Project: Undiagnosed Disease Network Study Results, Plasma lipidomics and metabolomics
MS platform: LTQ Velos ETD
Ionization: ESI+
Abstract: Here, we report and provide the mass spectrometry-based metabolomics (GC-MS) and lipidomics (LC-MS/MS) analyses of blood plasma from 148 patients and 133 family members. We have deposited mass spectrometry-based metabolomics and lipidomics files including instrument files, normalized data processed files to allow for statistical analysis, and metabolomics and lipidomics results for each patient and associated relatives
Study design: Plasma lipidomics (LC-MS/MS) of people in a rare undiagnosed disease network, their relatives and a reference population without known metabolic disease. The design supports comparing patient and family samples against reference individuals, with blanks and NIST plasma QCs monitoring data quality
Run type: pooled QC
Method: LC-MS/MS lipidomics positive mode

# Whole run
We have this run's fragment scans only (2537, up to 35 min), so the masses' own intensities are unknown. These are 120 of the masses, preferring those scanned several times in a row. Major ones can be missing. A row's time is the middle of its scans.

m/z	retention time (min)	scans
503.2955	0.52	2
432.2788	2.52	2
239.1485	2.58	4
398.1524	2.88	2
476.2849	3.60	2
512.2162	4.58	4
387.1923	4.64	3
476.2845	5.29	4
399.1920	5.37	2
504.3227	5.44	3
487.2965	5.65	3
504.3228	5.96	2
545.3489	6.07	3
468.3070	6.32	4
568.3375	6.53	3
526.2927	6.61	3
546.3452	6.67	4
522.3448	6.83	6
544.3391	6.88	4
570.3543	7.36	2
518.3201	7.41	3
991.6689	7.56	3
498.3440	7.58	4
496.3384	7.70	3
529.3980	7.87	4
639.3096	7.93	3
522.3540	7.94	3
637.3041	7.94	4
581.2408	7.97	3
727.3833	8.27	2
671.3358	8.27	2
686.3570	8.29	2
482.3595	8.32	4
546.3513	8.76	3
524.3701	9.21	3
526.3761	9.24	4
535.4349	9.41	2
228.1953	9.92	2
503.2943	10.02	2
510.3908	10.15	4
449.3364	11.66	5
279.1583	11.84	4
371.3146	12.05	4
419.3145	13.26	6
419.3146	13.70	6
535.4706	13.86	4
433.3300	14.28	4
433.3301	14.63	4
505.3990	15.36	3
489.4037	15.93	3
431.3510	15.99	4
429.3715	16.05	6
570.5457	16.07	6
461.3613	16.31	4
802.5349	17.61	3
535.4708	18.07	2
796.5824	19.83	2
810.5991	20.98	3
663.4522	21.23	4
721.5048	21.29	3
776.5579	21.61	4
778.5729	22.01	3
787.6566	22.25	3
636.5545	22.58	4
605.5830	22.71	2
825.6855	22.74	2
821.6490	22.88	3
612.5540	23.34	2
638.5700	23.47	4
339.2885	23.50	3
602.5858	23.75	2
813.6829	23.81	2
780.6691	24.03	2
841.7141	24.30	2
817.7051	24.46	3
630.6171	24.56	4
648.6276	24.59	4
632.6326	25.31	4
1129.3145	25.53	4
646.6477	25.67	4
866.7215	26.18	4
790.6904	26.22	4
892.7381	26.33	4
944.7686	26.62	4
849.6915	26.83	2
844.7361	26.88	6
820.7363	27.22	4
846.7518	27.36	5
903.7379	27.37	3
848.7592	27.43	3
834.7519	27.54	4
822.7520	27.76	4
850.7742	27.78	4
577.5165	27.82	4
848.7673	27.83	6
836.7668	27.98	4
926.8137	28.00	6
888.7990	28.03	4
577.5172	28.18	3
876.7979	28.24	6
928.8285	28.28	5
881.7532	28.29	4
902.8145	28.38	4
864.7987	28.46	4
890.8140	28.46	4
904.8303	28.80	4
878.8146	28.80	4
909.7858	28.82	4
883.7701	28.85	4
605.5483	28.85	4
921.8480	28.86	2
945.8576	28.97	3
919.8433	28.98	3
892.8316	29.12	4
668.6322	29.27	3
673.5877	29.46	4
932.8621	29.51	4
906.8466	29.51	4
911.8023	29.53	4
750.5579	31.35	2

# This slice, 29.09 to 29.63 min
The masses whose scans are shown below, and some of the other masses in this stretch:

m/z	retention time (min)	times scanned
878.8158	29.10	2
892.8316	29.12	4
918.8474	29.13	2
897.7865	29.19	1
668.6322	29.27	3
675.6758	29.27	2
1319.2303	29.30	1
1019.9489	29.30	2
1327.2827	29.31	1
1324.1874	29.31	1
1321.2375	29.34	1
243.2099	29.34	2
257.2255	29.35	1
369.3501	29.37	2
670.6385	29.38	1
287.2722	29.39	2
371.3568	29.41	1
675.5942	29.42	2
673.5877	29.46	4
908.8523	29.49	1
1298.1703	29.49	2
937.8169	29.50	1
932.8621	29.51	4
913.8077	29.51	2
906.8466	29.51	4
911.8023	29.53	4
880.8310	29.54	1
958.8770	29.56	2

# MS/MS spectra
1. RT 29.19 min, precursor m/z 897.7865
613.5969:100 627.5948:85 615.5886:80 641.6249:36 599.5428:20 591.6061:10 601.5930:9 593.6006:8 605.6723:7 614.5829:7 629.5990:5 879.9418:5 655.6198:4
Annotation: Best ion formula, uncertain: C56H106NaO6+. A better scan would help confirm this.

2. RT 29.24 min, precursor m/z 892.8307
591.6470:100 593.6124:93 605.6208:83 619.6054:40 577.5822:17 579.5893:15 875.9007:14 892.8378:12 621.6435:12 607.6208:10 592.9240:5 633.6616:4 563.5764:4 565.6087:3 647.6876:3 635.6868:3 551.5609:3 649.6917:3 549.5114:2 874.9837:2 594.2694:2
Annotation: Best ion formula, uncertain: C56H110NO6+. A better scan would help confirm this.
Fragment ions: 605.6208 C41H81O2+; 892.8378 precursor

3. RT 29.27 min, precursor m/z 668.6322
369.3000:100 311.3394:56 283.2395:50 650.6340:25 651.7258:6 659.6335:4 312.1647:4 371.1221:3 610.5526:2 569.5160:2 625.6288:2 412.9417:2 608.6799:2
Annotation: Best ion formula, uncertain: C45H82NO2+. A better scan would help confirm this.

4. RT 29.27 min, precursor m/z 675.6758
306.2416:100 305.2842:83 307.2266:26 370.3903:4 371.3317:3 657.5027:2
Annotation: Formula candidates: C44H87N2O2+, score 0.61. The first would be C44H86N2O2 as [M+H]+. If C44H87N2O2+: fragment formulas: 306.2416 C19H32NO2+, 305.2842 C21H37O+.

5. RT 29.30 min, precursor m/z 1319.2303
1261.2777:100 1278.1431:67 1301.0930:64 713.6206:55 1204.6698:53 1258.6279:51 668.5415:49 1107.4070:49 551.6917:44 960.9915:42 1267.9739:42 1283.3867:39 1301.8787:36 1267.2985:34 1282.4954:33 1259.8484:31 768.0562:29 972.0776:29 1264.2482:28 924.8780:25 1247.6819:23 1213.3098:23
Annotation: Best ion formula, uncertain: C90H160NO4+. Another ion of the same compound would help confirm this.

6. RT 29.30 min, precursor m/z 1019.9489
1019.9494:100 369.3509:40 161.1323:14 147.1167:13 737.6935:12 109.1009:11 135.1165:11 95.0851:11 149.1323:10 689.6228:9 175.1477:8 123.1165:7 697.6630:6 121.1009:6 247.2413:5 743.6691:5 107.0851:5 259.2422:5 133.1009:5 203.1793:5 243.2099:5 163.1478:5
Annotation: Ion C72H123O2+, likely [M+H]+ of C72H122O2; structure open. A better scan would help confirm this.
Possible structures for C72H122O2 [M+H]+ (probability): 0.25 CC(C)CCCC(C)C1CCC2C3CC=C4CC(CCCCCCCCC=CCCCCCCCC(=O)OC5CCC6(C)C(=CCC7C6CCC6(C)C(C(C)CCCC(C)C)CCC76)C5)CCC4(C)C3CCC12C; 0.75 something else
Fragment ions: 95.0851 C7H11+; 107.0851 C8H11+; 109.1009 C8H13+; 121.1009 C9H13+; 123.1165 C9H15+; 133.1009 C10H13+; 135.1165 C10H15+; 147.1167 C11H15+; 149.1323 C11H17+; 161.1323 C12H17+; 163.1478 C12H19+; 175.1477 C13H19+; 203.1793 C15H23+; 243.2099 C18H27+; 247.2413 C18H31+; 259.2422 C19H31+; 369.3509 C27H45+; 689.6228 C48H81O2+; 697.6630 C51H85+; 737.6935 C54H89+; 743.6691 C52H87O2+; 1019.9494 precursor

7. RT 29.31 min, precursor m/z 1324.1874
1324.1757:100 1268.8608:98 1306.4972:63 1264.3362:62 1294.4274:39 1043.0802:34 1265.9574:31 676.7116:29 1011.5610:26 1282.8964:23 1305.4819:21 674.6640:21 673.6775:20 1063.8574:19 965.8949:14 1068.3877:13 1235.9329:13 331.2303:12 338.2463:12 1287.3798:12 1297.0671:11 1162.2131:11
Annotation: Best ion formula, uncertain: C90H156NaO4+. Another ion of the same compound would help confirm this. Some main peaks are unassigned, so the spectrum may be mixed.

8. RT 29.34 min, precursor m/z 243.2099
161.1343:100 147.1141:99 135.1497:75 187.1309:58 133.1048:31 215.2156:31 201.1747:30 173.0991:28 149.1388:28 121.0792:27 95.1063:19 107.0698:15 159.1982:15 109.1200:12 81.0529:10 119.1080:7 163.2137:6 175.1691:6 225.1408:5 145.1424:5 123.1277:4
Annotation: Ion formula C18H27+; adduct and structure open. A better scan would help confirm this. Some main peaks are unassigned, so the spectrum may be mixed.

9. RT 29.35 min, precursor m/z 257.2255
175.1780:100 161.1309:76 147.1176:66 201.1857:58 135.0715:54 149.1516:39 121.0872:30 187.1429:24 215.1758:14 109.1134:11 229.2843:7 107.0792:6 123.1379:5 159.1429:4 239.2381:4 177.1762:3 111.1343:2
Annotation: Ion formula C19H29+; adduct and structure open. A better scan would help confirm this. Some main peaks are unassigned, so the spectrum may be mixed.

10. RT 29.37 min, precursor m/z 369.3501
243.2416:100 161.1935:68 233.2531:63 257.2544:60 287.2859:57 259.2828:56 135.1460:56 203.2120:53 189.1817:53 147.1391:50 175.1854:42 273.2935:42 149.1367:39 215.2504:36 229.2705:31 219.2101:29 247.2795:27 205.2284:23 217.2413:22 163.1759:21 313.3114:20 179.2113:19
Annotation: Ion formula C27H45+; adduct and structure open. A better scan would help confirm this. Some main peaks are unassigned, so the spectrum may be mixed.

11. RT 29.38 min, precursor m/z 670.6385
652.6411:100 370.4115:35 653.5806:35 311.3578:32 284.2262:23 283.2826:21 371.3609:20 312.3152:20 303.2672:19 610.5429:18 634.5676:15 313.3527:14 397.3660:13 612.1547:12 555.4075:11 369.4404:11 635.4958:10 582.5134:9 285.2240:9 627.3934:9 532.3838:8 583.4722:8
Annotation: Best ion formula, uncertain: C45H82NO2+. The selected precursor is its M+2 isotope peak.

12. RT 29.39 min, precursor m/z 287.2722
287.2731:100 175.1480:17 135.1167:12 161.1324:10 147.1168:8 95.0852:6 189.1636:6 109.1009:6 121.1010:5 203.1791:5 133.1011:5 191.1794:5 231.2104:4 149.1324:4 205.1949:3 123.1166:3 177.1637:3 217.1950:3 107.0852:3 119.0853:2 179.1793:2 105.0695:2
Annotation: Ion formula C21H35+; adduct and structure open.
Fragment ions: 95.0852 C7H11+; 105.0695 C8H9+; 107.0852 C8H11+; 109.1009 C8H13+; 119.0853 C9H11+; 121.1010 C9H13+; 123.1166 C9H15+; 133.1011 C10H13+; 135.1167 C10H15+; 147.1168 C11H15+; 149.1324 C11H17+; 161.1324 C12H17+; 175.1480 C13H19+; 177.1637 C13H21+; 179.1793 C13H23+; 189.1636 C14H21+ (C7H14 lost); 191.1794 C14H23+ (C7H12 lost); 203.1791 C15H23+ (C6H12 lost); 205.1949 C15H25+ (C6H10 lost); 217.1950 C16H25+ (C5H10 lost); 231.2104 C17H27+ (C4H8 lost); 287.2731 precursor

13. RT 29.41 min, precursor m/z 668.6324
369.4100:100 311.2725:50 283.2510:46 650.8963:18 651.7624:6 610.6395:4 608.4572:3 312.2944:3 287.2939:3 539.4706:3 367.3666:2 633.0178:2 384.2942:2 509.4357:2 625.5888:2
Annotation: Best ion formula, uncertain: C45H82NO2+.
Fragment ions: 311.2725 C23H35+; 369.4100 C25H53O+

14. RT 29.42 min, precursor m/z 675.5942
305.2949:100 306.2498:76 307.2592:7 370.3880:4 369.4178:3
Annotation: Ion formula C45H78NaO2+; adduct and structure open. The selected precursor is its M+2 isotope peak.

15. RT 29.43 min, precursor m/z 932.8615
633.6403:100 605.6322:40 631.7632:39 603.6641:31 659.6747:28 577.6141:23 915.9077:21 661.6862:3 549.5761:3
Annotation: Ion formula C59H114NO6+; adduct and structure open. Class: Glycerolipids. A better scan would help confirm this.

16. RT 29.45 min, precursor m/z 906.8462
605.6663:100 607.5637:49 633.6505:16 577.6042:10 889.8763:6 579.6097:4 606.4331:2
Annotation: Best ion formula, uncertain: C57H112NO6+.

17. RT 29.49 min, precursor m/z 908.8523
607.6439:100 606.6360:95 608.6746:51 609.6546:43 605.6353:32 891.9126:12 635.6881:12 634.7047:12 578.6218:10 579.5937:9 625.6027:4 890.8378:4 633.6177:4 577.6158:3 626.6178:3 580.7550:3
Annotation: Best ion formula, uncertain: C57H112NO6+. The selected precursor is its M+2 isotope peak.

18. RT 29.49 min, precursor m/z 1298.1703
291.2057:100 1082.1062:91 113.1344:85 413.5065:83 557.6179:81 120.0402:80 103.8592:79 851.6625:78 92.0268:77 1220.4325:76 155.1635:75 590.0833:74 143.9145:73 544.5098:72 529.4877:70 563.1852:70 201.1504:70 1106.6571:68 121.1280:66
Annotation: Best ion formula, uncertain: C90H153O4+. Another ion of the same compound would help confirm this.

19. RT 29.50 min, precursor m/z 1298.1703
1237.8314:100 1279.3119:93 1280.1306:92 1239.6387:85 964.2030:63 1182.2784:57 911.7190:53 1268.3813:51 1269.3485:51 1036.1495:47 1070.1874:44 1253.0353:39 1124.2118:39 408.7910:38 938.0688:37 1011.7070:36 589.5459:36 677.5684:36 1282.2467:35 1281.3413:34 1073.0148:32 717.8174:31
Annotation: Best ion formula, uncertain: C90H153O4+. Another ion of the same compound would help confirm this.

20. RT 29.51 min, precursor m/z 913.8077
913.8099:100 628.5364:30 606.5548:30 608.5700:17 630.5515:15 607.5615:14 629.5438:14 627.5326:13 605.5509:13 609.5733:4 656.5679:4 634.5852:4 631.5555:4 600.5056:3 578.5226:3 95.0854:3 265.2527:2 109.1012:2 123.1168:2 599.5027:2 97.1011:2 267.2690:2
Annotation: Best ion formula, uncertain: C57H108NaO6+.

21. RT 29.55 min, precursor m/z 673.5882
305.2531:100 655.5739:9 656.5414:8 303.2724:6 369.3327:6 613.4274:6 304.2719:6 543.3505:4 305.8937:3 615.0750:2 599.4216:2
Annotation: Ion formula C45H78NaO2+; adduct and structure open. A better scan would help confirm this. Some main peaks are unassigned, so the spectrum may be mixed.

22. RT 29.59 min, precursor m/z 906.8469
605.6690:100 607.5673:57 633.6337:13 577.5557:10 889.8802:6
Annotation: Best ion formula, uncertain: C57H112NO6+.

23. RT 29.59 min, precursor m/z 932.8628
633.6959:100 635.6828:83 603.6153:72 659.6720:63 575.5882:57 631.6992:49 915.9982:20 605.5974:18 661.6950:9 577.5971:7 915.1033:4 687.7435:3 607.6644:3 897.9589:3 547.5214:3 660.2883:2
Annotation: Best ion formula, uncertain: C59H114NO6+.

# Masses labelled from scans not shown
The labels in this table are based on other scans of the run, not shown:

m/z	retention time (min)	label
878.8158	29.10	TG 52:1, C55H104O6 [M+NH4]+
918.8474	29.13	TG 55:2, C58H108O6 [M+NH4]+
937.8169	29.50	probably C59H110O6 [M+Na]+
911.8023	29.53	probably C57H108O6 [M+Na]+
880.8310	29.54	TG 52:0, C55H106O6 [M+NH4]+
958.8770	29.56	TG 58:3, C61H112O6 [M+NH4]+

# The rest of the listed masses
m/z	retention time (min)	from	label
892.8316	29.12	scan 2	tentatively C56H110NO6+
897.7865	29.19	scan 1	tentatively C56H106NaO6+
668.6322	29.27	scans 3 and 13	tentatively C45H82NO2+
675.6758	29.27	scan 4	unknown
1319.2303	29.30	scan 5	tentatively C90H160NO4+
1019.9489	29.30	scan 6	probably C72H122O2 [M+H]+
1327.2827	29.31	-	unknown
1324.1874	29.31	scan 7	tentatively C90H156NaO4+ (the spectrum may be mixed)
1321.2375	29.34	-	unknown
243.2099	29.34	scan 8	probably C18H27+ (the spectrum may be mixed)
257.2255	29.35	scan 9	probably C19H29+ (the spectrum may be mixed)
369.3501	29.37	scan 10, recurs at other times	probably C27H45+ (the spectrum may be mixed) (perhaps background, or a peak's tail)
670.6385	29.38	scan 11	perhaps an isotope peak of C45H82NO2+
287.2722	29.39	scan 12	C21H35+
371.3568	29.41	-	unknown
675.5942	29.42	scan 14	perhaps an isotope peak of C45H78NaO2+
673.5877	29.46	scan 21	probably C45H78NaO2+ (the spectrum may be mixed)
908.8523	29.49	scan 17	perhaps an isotope peak of C57H112NO6+
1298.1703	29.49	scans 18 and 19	tentatively C90H153O4+
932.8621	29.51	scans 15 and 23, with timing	probably [M+NH4]+ of the molecule that gives 937.8169 (C59H110O6)
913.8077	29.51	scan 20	perhaps an isotope peak of C57H108NaO6+
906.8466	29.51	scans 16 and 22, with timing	probably [M+NH4]+ of the molecule that gives 911.8023 (C57H108O6)

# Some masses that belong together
- At 29.50 min, 2 masses probably come from one molecule, C59H110O6: 937.8169 [M+Na]+ and 932.8621 [M+NH4]+.
- At 29.53 min, 2 masses probably come from one molecule, C57H108O6: 911.8023 [M+Na]+ and 906.8466 [M+NH4]+.